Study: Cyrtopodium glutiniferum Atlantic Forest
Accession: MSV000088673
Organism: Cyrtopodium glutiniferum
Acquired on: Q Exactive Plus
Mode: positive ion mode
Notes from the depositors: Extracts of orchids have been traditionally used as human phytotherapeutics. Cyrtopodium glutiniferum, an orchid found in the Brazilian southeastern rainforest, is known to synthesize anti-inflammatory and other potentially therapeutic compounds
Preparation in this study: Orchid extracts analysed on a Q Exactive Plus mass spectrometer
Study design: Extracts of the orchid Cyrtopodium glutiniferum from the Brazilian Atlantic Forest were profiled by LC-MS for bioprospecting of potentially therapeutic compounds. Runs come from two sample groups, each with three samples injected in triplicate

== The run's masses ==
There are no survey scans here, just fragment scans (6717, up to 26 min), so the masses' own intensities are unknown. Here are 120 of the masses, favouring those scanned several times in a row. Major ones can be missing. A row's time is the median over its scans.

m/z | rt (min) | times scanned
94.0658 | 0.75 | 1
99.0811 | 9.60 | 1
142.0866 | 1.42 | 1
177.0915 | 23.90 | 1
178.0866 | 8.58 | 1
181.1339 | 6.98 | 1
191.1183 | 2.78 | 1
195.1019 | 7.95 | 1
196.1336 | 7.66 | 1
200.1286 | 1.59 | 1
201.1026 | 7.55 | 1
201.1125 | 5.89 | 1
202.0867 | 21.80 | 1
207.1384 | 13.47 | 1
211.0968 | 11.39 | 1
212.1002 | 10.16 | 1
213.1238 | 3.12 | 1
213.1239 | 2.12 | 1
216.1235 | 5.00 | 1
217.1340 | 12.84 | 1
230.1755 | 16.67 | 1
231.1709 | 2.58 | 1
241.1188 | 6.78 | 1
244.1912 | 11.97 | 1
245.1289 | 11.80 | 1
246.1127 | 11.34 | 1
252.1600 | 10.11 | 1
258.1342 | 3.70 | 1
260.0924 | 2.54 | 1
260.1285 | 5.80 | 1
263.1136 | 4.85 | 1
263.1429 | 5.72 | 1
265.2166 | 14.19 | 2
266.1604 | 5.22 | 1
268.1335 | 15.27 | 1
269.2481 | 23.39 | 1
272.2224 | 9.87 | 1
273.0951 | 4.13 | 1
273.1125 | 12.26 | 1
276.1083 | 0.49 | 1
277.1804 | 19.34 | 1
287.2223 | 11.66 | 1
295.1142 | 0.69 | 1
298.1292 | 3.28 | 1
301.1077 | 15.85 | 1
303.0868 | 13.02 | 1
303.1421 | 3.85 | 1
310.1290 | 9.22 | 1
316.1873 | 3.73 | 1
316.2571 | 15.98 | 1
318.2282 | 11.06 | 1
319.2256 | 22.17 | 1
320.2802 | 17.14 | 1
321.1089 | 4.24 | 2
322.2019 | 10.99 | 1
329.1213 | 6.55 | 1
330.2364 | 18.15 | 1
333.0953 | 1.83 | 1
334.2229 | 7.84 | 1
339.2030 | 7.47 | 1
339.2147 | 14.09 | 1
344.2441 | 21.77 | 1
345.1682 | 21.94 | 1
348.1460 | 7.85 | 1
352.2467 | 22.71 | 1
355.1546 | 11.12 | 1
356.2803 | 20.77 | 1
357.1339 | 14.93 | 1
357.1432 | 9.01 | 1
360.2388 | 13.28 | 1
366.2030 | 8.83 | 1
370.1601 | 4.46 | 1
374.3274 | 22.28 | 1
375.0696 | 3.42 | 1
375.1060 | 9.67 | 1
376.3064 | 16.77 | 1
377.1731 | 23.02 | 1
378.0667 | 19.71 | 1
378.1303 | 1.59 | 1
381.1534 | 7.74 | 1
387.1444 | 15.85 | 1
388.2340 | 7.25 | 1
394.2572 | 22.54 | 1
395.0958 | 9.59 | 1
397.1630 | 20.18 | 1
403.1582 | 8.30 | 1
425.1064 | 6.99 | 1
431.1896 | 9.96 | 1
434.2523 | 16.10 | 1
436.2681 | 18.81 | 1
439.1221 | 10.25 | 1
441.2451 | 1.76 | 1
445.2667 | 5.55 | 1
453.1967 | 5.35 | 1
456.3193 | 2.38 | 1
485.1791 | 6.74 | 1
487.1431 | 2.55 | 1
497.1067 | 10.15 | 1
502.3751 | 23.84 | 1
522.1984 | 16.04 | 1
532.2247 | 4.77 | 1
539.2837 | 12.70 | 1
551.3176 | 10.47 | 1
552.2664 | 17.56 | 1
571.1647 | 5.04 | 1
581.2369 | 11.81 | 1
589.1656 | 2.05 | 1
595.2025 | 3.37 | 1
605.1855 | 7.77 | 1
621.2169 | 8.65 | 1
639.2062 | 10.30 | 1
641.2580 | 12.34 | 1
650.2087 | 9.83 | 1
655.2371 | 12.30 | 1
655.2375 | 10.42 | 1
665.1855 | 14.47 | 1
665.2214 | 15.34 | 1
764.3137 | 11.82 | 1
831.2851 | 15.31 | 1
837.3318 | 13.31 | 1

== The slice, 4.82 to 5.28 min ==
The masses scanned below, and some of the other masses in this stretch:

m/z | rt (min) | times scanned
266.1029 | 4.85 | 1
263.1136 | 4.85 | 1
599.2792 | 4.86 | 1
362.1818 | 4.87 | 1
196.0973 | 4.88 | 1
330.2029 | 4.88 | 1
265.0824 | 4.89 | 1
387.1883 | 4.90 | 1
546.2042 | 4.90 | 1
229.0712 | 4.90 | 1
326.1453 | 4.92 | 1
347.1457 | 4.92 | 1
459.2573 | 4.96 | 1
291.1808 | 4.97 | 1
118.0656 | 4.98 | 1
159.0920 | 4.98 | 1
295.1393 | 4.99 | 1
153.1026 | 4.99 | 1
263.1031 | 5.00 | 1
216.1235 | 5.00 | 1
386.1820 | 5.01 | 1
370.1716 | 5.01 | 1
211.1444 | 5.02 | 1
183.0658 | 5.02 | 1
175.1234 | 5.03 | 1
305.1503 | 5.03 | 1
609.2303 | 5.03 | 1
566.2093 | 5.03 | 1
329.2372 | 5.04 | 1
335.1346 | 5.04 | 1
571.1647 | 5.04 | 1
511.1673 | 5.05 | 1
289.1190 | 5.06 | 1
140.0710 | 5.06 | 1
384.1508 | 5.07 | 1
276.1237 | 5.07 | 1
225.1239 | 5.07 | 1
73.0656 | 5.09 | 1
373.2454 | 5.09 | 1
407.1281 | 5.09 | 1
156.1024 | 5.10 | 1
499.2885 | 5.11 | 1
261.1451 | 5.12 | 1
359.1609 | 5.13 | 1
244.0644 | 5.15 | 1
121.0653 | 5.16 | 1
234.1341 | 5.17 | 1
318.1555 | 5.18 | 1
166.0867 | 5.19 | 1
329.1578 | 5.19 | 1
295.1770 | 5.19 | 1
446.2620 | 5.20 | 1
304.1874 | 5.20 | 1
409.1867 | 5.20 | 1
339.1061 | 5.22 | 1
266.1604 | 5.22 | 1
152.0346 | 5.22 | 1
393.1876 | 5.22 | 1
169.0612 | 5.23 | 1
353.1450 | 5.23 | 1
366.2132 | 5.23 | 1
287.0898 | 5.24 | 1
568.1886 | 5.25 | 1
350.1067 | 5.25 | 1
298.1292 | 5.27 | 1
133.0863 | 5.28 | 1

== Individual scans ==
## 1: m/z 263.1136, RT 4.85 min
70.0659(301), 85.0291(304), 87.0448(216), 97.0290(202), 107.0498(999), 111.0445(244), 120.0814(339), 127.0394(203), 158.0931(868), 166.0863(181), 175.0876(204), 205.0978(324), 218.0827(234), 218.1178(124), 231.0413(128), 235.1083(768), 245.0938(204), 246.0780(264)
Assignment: By mass alone: 158.0931 C6H12N3O2+, 127.0394 C6H7O3+, 120.0814 C8H10N+, 111.0445 C6H7O2+, 97.0290 C5H5O2+, 87.0448 C4H7O2+, 85.0291 C4H5O2+, 70.0659 C4H8N+.

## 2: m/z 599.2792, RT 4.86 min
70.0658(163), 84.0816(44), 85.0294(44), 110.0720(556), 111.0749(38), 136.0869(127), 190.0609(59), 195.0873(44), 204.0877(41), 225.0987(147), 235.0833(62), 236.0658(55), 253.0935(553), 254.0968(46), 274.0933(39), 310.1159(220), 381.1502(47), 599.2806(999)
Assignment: By mass alone: 110.0720 C5H8N3+, 84.0816 C5H10N+, 70.0658 C4H8N+.

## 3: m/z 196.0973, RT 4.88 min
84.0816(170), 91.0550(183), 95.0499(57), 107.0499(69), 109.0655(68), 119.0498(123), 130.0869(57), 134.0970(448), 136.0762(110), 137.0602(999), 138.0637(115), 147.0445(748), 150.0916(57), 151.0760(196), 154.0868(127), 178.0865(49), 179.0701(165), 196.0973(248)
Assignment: Ion C10H14NO3+, likely [M+H]+ of C10H13NO3; structure open.
Assigned peaks: 84.0816 = C5H10N+; 91.0550 = C7H7+; 95.0499 = C6H7O+; 107.0499 = C7H7O+ (loss of C3H7NO2); 109.0655 = C7H9O+ (loss of C3H5NO2); 119.0498 = C8H7O+ (loss of C2H7NO2); 130.0869 = C6H12NO2+ (loss of C4H2O); 134.0970 = C9H12N+ (loss of CH2O3); 136.0762 = C8H10NO+ (loss of C2H4O2); 137.0602 = C8H9O2+ (loss of C2H5NO); 147.0445 = C9H7O2+; 150.0916 = C9H12NO+ (loss of CH2O2); 151.0760 = C9H11O2+ (loss of CH3NO); 154.0868 = C8H12NO2+ (loss of C2H2O); 178.0865 = C10H12NO2+ (loss of H2O); 196.0973 = C10H14NO3+ (precursor)

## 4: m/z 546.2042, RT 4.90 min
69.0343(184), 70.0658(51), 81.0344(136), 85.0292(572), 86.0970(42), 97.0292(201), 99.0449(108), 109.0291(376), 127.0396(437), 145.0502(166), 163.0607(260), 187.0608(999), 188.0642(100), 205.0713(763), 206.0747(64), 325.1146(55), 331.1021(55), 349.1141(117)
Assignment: Ion C20H36NO16+, likely [M+NH4]+ of C20H32O16; structure open.
Assigned peaks: 69.0343 = C4H5O+; 81.0344 = C5H5O+; 85.0292 = C4H5O2+; 97.0292 = C5H5O2+; 99.0449 = C5H7O2+; 109.0291 = C6H5O2+; 127.0396 = C6H7O3+; 145.0502 = C6H9O4+; 163.0607 = C6H11O5+; 187.0608 = C8H11O5+; 205.0713 = C8H13O6+; 325.1146 = C12H21O10+; 349.1141 = C14H21O10+

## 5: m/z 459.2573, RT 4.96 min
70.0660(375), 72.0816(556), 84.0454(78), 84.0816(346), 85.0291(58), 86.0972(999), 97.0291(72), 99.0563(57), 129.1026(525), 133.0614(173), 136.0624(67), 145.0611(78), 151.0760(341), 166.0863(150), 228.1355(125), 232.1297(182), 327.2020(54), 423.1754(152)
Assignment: Best ion formula, uncertain: C19H35N6O7+. The call may need more than this one scan.
Assigned peaks: 70.0660 = C4H8N+; 72.0816 = C4H10N+; 84.0454 = C4H6NO+; 84.0816 = C5H10N+; 85.0291 = C4H5O2+; 86.0972 = C5H12N+; 97.0291 = C5H5O2+; 99.0563 = C4H7N2O+; 129.1026 = C6H13N2O+; 133.0614 = C4H9N2O3+; 136.0624 = C5H6N5+; 145.0611 = C5H9N2O3+; 151.0760 = C9H11O2+; 166.0863 = C9H12NO2+; 228.1355 = C10H18N3O3+; 232.1297 = C9H18N3O4+

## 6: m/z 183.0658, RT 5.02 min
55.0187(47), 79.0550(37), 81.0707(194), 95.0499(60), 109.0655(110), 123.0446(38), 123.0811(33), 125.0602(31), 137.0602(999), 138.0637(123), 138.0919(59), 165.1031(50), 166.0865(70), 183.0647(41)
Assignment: Ion C9H11O4+, likely [M+H]+ of C9H10O4; structure open.
Assigned peaks: 55.0187 = C3H3O+; 81.0707 = C6H9+; 95.0499 = C6H7O+ (loss of C3H4O3); 109.0655 = C7H9O+ (loss of C2H2O3); 137.0602 = C8H9O2+ (loss of CH2O2); 183.0647 = C9H11O4+ (precursor)

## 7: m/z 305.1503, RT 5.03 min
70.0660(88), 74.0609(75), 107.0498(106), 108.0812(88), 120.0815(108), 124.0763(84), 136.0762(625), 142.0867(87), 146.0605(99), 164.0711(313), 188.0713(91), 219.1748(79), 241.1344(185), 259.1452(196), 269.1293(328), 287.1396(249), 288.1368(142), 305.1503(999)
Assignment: The ion is C16H21N2O4+.
Assigned peaks: 70.0660 = C4H8N+; 74.0609 = C3H8NO+; 107.0498 = C7H7O+; 108.0812 = C7H10N+; 120.0815 = C8H10N+; 124.0763 = C7H10NO+; 136.0762 = C8H10NO+; 142.0867 = C7H12NO2+; 146.0605 = C9H8NO+; 164.0711 = C9H10NO2+; 188.0713 = C11H10NO2+; 241.1344 = C15H17N2O+ (loss of CH2O2 + H2O); 259.1452 = C15H19N2O2+ (loss of CH2O2); 269.1293 = C16H17N2O2+ (loss of 2 H2O); 305.1503 = C16H21N2O4+ (precursor)

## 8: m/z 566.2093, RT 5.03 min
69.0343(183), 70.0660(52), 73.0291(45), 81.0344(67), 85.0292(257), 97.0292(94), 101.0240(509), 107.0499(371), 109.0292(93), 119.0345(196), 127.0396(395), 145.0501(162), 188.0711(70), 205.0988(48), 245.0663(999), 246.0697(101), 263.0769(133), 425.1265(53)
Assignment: The ion is C23H36NO15+. Class: Saccharolipids.
Assigned peaks: 69.0343 = C4H5O+; 73.0291 = C3H5O2+; 81.0344 = C5H5O+; 85.0292 = C4H5O2+; 97.0292 = C5H5O2+; 101.0240 = C4H5O3+; 107.0499 = C7H7O+; 109.0292 = C6H5O2+; 119.0345 = C4H7O4+; 127.0396 = C6H7O3+; 145.0501 = C6H9O4+; 188.0711 = C11H10NO2+; 245.0663 = C10H13O7+; 263.0769 = C10H15O8+

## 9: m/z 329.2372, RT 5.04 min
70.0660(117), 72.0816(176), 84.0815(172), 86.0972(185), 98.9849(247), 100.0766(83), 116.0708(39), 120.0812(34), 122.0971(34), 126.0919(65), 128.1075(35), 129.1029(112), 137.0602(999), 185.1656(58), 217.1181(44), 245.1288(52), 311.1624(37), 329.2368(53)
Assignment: By mass alone: 129.1029 C6H13N2O+, 126.0919 C7H12NO+, 100.0766 C5H10NO+, 86.0972 C5H12N+, 84.0815 C5H10N+, 72.0816 C4H10N+, 70.0660 C4H8N+.

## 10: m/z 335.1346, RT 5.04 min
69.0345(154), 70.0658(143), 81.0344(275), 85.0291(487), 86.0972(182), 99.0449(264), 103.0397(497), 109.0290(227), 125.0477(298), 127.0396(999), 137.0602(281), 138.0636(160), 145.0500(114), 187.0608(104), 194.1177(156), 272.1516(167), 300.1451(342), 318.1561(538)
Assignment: By mass alone: 127.0396 C6H7O3+, 109.0290 C6H5O2+, 103.0397 C4H7O3+, 99.0449 C5H7O2+, 86.0972 C5H12N+, 85.0291 C4H5O2+, 81.0344 C5H5O+, 70.0658 C4H8N+.

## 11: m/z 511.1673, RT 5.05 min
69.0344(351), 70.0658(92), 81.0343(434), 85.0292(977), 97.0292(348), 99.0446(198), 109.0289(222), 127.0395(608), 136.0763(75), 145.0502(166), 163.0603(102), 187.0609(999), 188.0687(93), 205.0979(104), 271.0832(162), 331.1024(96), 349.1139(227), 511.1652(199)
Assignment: The ion is C20H31O15+.
Assigned peaks: 69.0344 = C4H5O+; 81.0343 = C5H5O+; 85.0292 = C4H5O2+; 97.0292 = C5H5O2+; 99.0446 = C5H7O2+; 109.0289 = C6H5O2+; 127.0395 = C6H7O3+; 145.0502 = C6H9O4+; 163.0603 = C6H11O5+; 187.0609 = C8H11O5+; 271.0832 = C12H15O7+; 349.1139 = C14H21O10+; 511.1652 = C20H31O15+ (precursor)

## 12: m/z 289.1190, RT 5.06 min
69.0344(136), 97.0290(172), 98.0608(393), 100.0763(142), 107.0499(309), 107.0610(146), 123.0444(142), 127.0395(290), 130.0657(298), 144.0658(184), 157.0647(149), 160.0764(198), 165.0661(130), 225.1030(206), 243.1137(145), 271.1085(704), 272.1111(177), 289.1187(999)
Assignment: Ion C15H17N2O4+, likely [M+H]+ of C15H16N2O4; structure open.
Assigned peaks: 69.0344 = C4H5O+; 97.0290 = C5H5O2+; 98.0608 = C5H8NO+; 100.0763 = C5H10NO+; 107.0499 = C7H7O+; 107.0610 = C6H7N2+; 123.0444 = C7H7O2+; 127.0395 = C6H7O3+; 130.0657 = C9H8N+; 144.0658 = C6H10NO3+; 157.0647 = C11H9O+; 160.0764 = C10H10NO+; 165.0661 = C8H9N2O2+; 225.1030 = C14H13N2O+ (loss of CH2O2 + H2O); 243.1137 = C14H15N2O2+ (loss of CH2O2); 271.1085 = C15H15N2O3+ (loss of H2O); 289.1187 = C15H17N2O4+ (precursor)

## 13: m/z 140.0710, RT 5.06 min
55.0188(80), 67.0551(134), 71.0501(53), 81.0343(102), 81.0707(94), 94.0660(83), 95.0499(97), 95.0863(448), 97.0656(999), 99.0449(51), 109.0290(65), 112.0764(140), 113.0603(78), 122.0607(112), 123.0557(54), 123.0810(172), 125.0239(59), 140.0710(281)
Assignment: The ion is C7H10NO2+.
Assigned peaks: 55.0188 = C3H3O+ (loss of C4H7NO); 67.0551 = C5H7+ (loss of C2H3NO2); 71.0501 = C4H7O+ (loss of C3H3NO); 81.0343 = C5H5O+ (loss of C2H5NO); 81.0707 = C6H9+ (loss of CHNO2); 94.0660 = C6H8N+ (loss of CH2O2); 95.0499 = C6H7O+ (loss of CH3NO); 97.0656 = C6H9O+ (loss of HNCO); 99.0449 = C5H7O2+ (loss of C2H3N); 109.0290 = C6H5O2+ (loss of CH5N); 112.0764 = C6H10NO+ (loss of CO); 113.0603 = C6H9O2+ (loss of HCN); 122.0607 = C7H8NO+ (loss of H2O); 140.0710 = C7H10NO2+ (precursor)

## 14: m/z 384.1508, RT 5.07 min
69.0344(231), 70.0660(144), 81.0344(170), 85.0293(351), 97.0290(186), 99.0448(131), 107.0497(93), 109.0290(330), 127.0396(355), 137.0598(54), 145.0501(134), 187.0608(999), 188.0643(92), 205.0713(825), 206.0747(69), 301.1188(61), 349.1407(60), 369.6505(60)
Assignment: Ion C14H26NO11+, likely [M+NH4]+ of C14H22O11; structure open.
Assigned peaks: 69.0344 = C4H5O+; 81.0344 = C5H5O+; 85.0293 = C4H5O2+; 97.0290 = C5H5O2+; 99.0448 = C5H7O2+; 107.0497 = C7H7O+; 109.0290 = C6H5O2+; 127.0396 = C6H7O3+; 137.0598 = C8H9O2+; 145.0501 = C6H9O4+; 187.0608 = C8H11O5+; 205.0713 = C8H13O6+

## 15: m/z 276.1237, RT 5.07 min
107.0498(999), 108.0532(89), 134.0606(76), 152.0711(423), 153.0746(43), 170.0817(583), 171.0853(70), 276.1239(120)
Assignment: Ion C15H18NO4+, likely [M+H]+ of C15H17NO4; structure open.
Assigned peaks: 107.0498 = C7H7O+; 134.0606 = C8H8NO+; 152.0711 = C8H10NO2+; 170.0817 = C8H12NO3+; 276.1239 = C15H18NO4+ (precursor)

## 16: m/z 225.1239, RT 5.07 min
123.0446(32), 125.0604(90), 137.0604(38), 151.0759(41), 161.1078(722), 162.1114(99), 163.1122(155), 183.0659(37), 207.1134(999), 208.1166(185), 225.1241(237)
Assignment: Ion C11H17N2O3+, likely [M+H]+ of C11H16N2O3; structure open.
Assigned peaks: 125.0604 = C7H9O2+; 151.0759 = C9H11O2+ (loss of C2H6N2O); 161.1078 = C10H13N2+ (loss of CH2O2 + H2O); 207.1134 = C11H15N2O2+ (loss of H2O); 225.1241 = C11H17N2O3+ (precursor)

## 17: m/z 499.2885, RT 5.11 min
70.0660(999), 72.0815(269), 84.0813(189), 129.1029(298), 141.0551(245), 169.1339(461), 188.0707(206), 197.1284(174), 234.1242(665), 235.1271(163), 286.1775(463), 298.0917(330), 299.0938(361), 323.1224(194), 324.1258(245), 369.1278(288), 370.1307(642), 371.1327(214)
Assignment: By mass alone: 141.0551 C7H9O3+, 129.1029 C6H13N2O+, 84.0813 C5H10N+, 72.0815 C4H10N+, 70.0660 C4H8N+.

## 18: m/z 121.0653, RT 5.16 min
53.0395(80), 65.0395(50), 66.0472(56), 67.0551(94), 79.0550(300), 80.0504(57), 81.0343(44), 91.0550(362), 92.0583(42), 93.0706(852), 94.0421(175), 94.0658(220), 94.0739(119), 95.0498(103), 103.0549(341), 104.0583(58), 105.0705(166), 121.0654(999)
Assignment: The ion is C8H9O+. Class: Benzene and substituted derivatives.
Assigned peaks: 53.0395 = C4H5+ (loss of C4H4O); 65.0395 = C5H5+ (loss of C3H4O); 67.0551 = C5H7+ (loss of C3H2O); 79.0550 = C6H7+ (loss of C2H2O); 81.0343 = C5H5O+ (loss of C3H4); 91.0550 = C7H7+ (loss of CH2O); 93.0706 = C7H9+ (loss of CO); 94.0421 = C6H6O+•; 95.0498 = C6H7O+ (loss of C2H2); 103.0549 = C8H7+ (loss of H2O); 121.0654 = C8H9O+ (precursor)

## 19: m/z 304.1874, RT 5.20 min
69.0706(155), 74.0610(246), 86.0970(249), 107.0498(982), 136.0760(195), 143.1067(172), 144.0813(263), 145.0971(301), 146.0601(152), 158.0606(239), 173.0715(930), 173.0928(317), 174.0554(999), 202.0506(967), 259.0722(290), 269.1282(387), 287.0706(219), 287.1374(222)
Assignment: Best ion formula, uncertain: C13H26N3O5+. The call may need more than this one scan.
Assigned peaks: 69.0706 = C5H9+; 74.0610 = C3H8NO+; 86.0970 = C5H12N+; 107.0498 = C7H7O+; 136.0760 = C8H10NO+; 143.1067 = C8H15O2+; 144.0813 = C10H10N+; 145.0971 = C6H13N2O2+; 146.0601 = C9H8NO+; 158.0606 = C10H8NO+; 173.0715 = C10H9N2O+; 173.0928 = C7H13N2O3+

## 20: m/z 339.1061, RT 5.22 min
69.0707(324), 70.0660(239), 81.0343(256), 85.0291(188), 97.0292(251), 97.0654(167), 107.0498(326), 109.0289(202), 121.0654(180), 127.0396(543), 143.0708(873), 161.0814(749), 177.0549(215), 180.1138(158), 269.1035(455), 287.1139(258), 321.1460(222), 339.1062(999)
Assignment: By mass alone: 161.0814 C7H13O4+, 143.0708 C7H11O3+, 127.0396 C6H7O3+, 121.0654 C8H9O+, 109.0289 C6H5O2+, 107.0498 C7H7O+, 97.0654 C6H9O+, 97.0292 C5H5O2+, 85.0291 C4H5O2+, 81.0343 C5H5O+, 70.0660 C4H8N+, 69.0707 C5H9+.

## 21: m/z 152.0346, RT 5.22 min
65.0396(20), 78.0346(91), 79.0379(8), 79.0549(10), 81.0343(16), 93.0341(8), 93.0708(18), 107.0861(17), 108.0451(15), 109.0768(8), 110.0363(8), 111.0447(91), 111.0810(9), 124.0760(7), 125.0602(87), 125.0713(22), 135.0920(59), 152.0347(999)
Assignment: Best ion formula, uncertain: C7H6NO3+.

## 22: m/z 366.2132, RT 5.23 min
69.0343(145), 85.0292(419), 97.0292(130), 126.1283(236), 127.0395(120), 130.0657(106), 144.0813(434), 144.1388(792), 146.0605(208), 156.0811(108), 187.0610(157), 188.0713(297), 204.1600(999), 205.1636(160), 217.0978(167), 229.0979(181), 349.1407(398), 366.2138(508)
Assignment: Best ion formula, uncertain: C16H32NO8+. This ion alone may not settle the call.
Assigned peaks: 69.0343 = C4H5O+; 85.0292 = C4H5O2+; 97.0292 = C5H5O2+; 126.1283 = C8H16N+; 127.0395 = C6H7O3+; 130.0657 = C9H8N+; 144.0813 = C10H10N+; 144.1388 = C8H18NO+; 146.0605 = C9H8NO+; 156.0811 = C11H10N+; 187.0610 = C8H11O5+; 188.0713 = C11H10NO2+; 204.1600 = C10H22NO3+; 366.2138 = C16H32NO8+ (precursor)

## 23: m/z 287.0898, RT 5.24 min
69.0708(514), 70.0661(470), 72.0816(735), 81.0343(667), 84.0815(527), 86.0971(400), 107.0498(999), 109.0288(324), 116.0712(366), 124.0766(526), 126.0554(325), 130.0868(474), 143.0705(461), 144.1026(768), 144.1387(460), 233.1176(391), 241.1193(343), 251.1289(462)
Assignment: By mass alone: 144.1026 C7H14NO2+, 130.0868 C6H12NO2+, 126.0554 C6H8NO2+, 124.0766 C7H10NO+, 116.0712 C5H10NO2+, 109.0288 C6H5O2+, 107.0498 C7H7O+, 86.0971 C5H12N+, 84.0815 C5H10N+, 81.0343 C5H5O+, 72.0816 C4H10N+.

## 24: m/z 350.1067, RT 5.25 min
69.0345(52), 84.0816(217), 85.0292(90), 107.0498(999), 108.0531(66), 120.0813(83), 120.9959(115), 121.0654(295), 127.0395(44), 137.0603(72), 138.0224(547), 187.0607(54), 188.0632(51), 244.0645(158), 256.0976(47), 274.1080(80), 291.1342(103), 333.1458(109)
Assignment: Tentative formulas, best first: C17H20NO5S+, score 0.81. Top candidate: [M+H]+ of C17H19NO5S. Under C17H20NO5S+: assigned product ions: 274.1080 C15H16NO4+, 256.0976 C15H14NO3+, 244.0645 C10H14NO4S+, 187.0607 C8H11O5+, 138.0224 C3H8NO3S+, 137.0603 C8H9O2+, 127.0395 C6H7O3+, 121.0654 C8H9O+, 120.9959 C3H5O3S+, 120.0813 C8H10N+, 107.0498 C7H7O+, 85.0292 C4H5O2+, 84.0816 C5H10N+, 69.0345 C4H5O+.

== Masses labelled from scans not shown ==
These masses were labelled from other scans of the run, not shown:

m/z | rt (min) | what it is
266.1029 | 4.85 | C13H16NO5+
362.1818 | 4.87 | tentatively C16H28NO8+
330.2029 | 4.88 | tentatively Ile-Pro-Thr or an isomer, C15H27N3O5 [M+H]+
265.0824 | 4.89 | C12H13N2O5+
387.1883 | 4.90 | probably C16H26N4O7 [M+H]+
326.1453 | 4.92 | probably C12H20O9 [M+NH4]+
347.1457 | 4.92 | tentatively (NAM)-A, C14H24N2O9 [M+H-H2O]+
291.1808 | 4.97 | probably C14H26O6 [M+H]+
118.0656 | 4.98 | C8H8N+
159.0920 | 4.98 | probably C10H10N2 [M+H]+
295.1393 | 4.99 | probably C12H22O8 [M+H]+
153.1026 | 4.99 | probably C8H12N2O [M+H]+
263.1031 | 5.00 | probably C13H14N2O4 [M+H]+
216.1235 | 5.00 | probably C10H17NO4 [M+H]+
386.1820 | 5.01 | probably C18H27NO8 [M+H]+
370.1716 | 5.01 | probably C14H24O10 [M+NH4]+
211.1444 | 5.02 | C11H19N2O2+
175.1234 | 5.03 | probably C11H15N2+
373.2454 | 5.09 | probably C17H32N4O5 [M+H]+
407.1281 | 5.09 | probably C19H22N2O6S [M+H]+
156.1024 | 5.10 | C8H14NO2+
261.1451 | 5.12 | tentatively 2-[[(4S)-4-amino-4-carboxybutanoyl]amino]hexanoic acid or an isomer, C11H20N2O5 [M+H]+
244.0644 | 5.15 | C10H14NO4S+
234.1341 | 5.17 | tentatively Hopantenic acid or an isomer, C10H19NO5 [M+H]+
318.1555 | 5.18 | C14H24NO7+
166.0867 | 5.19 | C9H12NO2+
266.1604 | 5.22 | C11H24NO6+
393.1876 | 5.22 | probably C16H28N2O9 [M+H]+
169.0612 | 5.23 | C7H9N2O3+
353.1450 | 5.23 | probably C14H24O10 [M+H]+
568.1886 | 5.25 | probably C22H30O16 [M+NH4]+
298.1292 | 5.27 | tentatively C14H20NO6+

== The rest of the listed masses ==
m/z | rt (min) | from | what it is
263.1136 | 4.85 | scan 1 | unknown
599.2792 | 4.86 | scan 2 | unknown
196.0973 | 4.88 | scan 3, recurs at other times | probably C10H13NO3 [M+H]+ (perhaps background, or a peak's tail)
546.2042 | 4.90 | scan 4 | probably C20H32O16 [M+NH4]+
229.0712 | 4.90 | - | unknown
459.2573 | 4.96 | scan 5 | tentatively C19H35N6O7+
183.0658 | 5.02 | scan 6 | probably C9H10O4 [M+H]+
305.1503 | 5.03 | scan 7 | C16H21N2O4+
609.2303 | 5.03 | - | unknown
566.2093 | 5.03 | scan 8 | C23H36NO15+
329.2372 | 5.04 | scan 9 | unknown
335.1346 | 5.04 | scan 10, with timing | probably [M+H-H2O]+ of the molecule that gives 370.1716 (C14H24O10)
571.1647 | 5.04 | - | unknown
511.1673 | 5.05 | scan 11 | C20H31O15+
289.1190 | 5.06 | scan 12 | probably C15H16N2O4 [M+H]+
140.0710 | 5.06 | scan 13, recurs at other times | C7H10NO2+ (perhaps background, or a peak's tail)
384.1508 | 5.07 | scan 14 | probably C14H22O11 [M+NH4]+
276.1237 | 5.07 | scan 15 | probably C15H17NO4 [M+H]+
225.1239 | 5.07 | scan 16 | probably C11H16N2O3 [M+H]+
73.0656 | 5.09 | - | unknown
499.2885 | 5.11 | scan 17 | unknown
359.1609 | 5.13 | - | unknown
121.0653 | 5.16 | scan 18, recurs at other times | C8H9O+ (perhaps background, or a peak's tail)
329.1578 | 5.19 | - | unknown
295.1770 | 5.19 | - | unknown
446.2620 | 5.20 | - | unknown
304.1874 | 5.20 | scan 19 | tentatively C13H26N3O5+
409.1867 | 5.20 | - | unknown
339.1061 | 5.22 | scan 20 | unknown
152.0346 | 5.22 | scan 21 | tentatively C7H6NO3+
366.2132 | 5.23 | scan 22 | tentatively C16H32NO8+
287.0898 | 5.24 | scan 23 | unknown
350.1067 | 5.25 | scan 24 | unknown
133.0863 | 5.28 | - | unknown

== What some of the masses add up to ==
- At 5.01 min, 2 masses probably come from one molecule, C14H24O10: 370.1716 [M+NH4]+ and 335.1346 [M+H-H2O]+.